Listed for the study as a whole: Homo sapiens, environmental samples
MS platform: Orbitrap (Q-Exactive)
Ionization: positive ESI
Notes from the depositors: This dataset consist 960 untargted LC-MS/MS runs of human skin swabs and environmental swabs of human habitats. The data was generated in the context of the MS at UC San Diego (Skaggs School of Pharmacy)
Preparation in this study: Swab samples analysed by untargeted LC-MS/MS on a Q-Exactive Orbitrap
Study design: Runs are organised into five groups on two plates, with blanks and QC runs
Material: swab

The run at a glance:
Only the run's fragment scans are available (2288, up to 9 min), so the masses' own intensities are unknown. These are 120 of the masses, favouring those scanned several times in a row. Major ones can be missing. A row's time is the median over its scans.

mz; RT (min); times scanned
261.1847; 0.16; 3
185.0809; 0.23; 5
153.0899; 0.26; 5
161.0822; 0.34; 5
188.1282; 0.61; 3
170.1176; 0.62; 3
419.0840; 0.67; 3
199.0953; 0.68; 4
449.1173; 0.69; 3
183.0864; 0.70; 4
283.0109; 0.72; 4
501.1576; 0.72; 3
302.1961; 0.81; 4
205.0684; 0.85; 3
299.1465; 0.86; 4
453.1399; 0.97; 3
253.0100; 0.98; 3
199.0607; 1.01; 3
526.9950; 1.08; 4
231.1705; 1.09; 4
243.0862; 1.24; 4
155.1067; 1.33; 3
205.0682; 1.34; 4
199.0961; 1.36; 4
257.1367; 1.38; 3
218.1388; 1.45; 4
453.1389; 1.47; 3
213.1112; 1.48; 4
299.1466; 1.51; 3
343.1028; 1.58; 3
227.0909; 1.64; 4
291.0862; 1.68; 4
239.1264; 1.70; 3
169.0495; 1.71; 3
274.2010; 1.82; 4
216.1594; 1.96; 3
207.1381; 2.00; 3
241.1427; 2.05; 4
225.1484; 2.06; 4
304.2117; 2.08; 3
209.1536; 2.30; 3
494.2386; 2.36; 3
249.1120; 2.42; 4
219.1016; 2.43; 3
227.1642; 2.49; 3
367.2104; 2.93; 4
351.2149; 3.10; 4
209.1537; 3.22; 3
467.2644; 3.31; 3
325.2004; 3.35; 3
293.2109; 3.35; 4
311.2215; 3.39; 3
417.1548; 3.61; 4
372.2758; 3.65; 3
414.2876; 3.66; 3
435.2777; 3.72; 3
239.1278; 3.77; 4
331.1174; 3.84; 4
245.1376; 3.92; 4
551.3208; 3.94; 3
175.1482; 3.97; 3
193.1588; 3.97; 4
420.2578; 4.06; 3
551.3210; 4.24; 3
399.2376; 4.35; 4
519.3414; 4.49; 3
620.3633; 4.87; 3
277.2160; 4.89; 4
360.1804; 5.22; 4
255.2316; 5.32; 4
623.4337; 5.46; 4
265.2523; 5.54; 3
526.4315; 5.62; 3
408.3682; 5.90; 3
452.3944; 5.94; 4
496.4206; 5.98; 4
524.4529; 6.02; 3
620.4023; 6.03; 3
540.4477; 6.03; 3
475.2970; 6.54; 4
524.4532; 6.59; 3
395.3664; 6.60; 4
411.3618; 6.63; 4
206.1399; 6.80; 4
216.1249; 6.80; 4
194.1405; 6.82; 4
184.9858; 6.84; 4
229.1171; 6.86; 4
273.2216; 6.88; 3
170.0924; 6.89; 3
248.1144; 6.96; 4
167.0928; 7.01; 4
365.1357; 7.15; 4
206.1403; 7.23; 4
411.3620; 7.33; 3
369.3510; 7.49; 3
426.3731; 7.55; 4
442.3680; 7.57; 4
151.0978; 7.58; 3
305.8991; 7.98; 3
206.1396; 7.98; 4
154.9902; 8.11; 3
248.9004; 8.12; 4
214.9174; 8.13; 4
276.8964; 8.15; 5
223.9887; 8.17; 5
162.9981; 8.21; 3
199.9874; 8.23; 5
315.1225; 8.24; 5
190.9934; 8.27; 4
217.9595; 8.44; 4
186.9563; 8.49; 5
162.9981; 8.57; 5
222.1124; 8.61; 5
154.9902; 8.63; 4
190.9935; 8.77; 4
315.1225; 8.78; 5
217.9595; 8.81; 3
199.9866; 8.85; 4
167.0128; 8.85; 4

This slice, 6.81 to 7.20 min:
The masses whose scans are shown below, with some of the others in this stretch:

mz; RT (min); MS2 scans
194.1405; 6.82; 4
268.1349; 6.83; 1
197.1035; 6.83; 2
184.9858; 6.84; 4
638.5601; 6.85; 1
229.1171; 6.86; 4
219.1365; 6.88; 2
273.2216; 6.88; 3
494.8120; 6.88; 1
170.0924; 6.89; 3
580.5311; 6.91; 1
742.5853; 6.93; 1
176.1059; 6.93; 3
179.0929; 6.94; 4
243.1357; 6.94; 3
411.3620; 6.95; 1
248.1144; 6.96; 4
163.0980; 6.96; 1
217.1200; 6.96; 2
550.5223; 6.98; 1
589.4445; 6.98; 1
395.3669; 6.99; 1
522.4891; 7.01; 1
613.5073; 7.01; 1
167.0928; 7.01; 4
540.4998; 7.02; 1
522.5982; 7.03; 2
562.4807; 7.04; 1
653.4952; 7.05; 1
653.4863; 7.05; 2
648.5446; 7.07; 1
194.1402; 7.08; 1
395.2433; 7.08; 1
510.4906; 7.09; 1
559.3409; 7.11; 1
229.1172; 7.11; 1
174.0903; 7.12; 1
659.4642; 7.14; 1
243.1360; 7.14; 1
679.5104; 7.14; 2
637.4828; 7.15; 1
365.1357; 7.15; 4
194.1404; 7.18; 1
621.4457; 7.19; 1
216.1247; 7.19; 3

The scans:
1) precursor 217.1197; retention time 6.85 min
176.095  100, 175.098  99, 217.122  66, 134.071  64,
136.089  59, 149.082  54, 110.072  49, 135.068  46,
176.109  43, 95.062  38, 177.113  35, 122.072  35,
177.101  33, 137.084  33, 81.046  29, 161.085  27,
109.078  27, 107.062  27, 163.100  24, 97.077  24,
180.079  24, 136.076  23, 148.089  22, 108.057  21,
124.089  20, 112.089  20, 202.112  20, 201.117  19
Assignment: By mass alone: 134.071 C7H8N3+.

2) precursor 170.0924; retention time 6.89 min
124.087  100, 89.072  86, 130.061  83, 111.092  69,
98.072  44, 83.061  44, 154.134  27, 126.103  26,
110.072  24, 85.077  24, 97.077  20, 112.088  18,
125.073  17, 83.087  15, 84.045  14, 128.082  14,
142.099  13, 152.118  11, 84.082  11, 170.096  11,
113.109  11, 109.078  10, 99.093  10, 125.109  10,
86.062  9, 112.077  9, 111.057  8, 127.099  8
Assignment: Assigned product ions: 130.061 C4H8N3O2+, 124.087 C6H10N3+, 89.072 C3H9N2O+. C7H12N3O2+; most likely C7H11N3O2 as [M+H]+. No structure assigned.

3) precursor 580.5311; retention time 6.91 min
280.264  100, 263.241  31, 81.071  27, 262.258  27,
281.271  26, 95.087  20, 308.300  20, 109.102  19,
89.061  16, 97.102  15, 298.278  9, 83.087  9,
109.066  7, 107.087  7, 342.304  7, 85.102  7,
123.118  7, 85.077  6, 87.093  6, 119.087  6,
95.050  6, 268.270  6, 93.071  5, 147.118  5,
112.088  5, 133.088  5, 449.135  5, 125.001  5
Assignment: Assigned product ions: 280.264 C18H34NO+, 123.118 C9H15+, 109.066 C7H9O+, 97.102 C7H13+, 93.071 C7H9+, 83.087 C6H11+. Probably Cer 36:2;O3, C36H69NO4, as [M+H]+.

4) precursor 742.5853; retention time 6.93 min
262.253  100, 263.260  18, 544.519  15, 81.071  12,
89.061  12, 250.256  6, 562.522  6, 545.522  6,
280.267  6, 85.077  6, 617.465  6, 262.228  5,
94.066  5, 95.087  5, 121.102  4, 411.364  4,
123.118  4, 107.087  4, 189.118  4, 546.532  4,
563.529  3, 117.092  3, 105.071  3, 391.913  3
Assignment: C42H80NO9+; most likely C42H79NO9 as [M+H]+. No structure assigned. Class: Sphingolipids.

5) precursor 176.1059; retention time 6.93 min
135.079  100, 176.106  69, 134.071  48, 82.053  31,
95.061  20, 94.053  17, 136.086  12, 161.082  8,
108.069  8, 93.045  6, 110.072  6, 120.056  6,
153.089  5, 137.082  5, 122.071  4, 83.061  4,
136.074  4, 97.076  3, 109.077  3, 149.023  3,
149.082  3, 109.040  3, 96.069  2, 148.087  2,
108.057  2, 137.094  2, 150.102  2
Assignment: By mass alone: 134.071 C7H8N3+, 120.056 C6H6N3+, 110.072 C5H8N3+.

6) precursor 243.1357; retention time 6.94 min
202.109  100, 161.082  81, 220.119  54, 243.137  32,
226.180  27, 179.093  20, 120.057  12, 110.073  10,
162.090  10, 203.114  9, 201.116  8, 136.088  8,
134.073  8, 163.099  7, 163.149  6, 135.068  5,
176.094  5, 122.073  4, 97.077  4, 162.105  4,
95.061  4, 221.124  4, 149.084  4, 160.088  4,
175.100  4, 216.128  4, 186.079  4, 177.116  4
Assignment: Ion formula C12H15N6+; adduct and structure open. This ion alone may not settle the call.

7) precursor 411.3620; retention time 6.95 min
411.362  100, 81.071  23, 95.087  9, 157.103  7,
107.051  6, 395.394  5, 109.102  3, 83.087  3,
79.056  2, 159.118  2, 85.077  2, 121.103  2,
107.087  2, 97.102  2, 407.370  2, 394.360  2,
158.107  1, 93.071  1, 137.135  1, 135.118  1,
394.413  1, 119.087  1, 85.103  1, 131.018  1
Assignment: Ion formula probably C29H47O+.

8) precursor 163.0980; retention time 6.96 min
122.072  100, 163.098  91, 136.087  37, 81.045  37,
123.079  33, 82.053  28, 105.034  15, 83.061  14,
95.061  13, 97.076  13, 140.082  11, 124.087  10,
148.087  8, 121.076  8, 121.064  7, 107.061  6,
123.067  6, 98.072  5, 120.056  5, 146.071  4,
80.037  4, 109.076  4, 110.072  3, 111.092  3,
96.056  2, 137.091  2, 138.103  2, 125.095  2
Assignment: Fragment formulas: 136.087 C7H10N3+, 122.072 C6H8N3+, 97.076 C5H9N2+, 95.061 C5H7N2+, 83.061 C4H7N2+, 81.045 C4H5N2+. Ion formula C8H11N4+; adduct and structure open.

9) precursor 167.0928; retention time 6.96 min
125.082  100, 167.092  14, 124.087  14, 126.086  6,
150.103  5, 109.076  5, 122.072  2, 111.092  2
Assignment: Ion formula C7H11N4O+; adduct and structure open. Class: Organonitrogen compounds.

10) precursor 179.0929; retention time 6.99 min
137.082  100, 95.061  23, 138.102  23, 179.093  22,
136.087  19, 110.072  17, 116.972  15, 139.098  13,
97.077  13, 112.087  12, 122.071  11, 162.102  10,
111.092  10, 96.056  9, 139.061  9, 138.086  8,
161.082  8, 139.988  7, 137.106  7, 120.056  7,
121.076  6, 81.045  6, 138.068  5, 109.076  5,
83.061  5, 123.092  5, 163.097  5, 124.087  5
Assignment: Fragment formulas: 137.082 C6H9N4+, 136.087 C7H10N3+, 112.087 C5H10N3+, 110.072 C5H8N3+, 97.077 C5H9N2+, 95.061 C5H7N2+. C8H11N4O+; most likely C8H10N4O as [M+H]+. No structure assigned.

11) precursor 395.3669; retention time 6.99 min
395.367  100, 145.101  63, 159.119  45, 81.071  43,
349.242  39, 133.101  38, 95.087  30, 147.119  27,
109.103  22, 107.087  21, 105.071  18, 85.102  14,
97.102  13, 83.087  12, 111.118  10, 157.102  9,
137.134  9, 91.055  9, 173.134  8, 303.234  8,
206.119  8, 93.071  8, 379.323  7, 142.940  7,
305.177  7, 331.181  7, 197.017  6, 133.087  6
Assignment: Ion formula C29H47+; adduct and structure open.

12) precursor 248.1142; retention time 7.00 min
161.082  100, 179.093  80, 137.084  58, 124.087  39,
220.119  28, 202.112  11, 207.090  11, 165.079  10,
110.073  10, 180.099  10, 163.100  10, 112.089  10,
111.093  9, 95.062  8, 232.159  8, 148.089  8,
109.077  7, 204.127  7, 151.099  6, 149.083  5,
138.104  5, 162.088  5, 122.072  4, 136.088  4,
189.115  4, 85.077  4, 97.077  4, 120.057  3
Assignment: Assigned ions: 179.093 C8H11N4O+, 161.082 C8H9N4+. Ion formula probably C11H14N5O2+.

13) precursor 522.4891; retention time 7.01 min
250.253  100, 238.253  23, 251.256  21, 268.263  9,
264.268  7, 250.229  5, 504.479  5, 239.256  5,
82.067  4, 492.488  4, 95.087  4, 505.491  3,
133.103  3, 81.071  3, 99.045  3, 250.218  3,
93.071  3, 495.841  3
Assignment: Tentatively the lipid Cer 33:2;O2 (C33H63NO3, [M+H]+).

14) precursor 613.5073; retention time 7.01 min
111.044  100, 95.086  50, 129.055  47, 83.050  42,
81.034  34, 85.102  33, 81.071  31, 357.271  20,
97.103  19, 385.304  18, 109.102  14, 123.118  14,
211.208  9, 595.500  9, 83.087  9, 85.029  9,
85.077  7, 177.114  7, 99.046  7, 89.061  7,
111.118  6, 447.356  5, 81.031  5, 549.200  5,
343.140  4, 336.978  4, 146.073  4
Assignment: By mass alone: 129.055 C6H9O3+, 111.044 C6H7O2+, 95.086 C7H11+, 83.050 C5H7O+, 81.034 C5H5O+.

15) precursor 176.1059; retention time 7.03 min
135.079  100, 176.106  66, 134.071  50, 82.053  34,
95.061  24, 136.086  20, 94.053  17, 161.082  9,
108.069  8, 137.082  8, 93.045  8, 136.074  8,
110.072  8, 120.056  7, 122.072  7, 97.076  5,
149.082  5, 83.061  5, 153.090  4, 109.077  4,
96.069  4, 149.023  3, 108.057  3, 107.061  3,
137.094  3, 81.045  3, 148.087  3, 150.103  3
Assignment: Ion formula probably C11H14NO+. A better scan would help confirm this.

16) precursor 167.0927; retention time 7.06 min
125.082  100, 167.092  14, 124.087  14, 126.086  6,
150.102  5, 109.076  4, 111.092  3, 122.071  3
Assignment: Assigned ions: 125.082 C5H9N4+, 124.087 C6H10N3+. Ion formula C7H11N4O+; adduct and structure open. Class: Organonitrogen compounds.

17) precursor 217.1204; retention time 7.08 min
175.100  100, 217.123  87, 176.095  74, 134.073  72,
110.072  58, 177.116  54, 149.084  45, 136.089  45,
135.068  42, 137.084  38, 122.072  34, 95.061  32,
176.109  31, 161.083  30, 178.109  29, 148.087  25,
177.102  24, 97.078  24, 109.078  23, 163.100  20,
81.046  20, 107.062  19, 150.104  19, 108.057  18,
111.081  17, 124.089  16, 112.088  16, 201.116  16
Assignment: By mass alone: 161.083 C8H9N4+, 148.087 C8H10N3+, 122.072 C6H8N3+, 110.072 C5H8N3+, 95.061 C5H7N2+. Possible markers: 110.072 (histidine immonium).

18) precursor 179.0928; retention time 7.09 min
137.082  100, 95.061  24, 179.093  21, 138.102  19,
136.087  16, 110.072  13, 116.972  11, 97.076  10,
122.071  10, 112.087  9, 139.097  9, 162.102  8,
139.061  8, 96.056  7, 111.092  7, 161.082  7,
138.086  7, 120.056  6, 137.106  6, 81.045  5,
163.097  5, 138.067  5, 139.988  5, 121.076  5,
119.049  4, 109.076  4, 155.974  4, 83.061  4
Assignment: C8H11N4O+; most likely C8H10N4O as [M+H]+. No structure assigned.

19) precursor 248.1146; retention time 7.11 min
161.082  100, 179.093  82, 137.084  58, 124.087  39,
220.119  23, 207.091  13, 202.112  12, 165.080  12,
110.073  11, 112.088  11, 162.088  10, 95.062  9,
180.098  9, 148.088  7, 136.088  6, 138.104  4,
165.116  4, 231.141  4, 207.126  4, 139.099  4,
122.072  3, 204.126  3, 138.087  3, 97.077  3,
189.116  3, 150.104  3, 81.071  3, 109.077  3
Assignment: Peaks explained: 220.119 C10H14N5O+, 179.093 C8H11N4O+, 161.082 C8H9N4+, 124.087 C6H10N3+. Ion formula probably C11H14N5O2+.

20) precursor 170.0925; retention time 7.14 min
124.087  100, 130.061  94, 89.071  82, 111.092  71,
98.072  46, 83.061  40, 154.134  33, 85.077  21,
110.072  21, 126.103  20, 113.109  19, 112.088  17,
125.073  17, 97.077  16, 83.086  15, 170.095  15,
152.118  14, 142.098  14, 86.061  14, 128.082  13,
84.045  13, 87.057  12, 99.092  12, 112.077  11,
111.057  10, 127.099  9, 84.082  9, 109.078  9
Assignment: C7H12N3O2+; most likely C7H11N3O2 as [M+H]+. No structure assigned.

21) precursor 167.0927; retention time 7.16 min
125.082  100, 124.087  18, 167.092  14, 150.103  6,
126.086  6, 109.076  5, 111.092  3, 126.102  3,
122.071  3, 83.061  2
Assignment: C7H11N4O+; most likely C7H10N4O as [M+H]+. No structure assigned. Class: Organonitrogen compounds.
Chance of each structure for C7H10N4O [M+H]+: 0.06 CC(=O)Nc1nc(C)nc(C)n1 (in silico); 0.05 CC(=O)Nc1nnc(C)c(C)n1 (in silico); 0.04 N-[6-(methylamino)pyrimidin-4-yl]acetamide, CNc1cc(NC(C)=O)ncn1; 0.85 none of these

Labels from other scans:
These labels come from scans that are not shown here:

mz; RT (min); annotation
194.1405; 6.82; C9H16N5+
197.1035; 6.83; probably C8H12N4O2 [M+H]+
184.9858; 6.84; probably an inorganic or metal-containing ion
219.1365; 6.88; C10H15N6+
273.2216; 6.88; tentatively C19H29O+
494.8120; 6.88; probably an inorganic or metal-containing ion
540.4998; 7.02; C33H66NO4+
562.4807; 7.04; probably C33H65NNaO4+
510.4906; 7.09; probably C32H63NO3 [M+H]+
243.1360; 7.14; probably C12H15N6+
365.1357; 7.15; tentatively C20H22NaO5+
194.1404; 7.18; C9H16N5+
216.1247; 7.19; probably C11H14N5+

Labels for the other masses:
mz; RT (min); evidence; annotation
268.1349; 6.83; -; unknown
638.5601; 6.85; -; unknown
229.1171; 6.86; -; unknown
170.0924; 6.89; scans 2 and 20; probably C7H11N3O2 [M+H]+
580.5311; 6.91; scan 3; likely Cer 36:2;O3, C36H69NO4 [M+H]+
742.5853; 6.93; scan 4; probably C42H79NO9 [M+H]+
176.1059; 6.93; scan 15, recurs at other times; tentatively C11H14NO+ (perhaps background, or a peak's tail)
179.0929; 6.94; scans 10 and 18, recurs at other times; probably C8H10N4O [M+H]+ (perhaps background, or a peak's tail)
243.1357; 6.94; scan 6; probably C12H15N6+
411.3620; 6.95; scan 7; tentatively C29H47O+
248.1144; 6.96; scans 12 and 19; tentatively C11H14N5O2+
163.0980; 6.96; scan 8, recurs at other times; C8H11N4+ (perhaps background, or a peak's tail)
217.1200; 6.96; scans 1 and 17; unknown
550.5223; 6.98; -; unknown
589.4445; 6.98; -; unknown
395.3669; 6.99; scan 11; probably C29H47+
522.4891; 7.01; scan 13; tentatively Cer 33:2;O2, C33H63NO3 [M+H]+
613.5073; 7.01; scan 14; unknown
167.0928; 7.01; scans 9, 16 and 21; probably C7H10N4O [M+H]+
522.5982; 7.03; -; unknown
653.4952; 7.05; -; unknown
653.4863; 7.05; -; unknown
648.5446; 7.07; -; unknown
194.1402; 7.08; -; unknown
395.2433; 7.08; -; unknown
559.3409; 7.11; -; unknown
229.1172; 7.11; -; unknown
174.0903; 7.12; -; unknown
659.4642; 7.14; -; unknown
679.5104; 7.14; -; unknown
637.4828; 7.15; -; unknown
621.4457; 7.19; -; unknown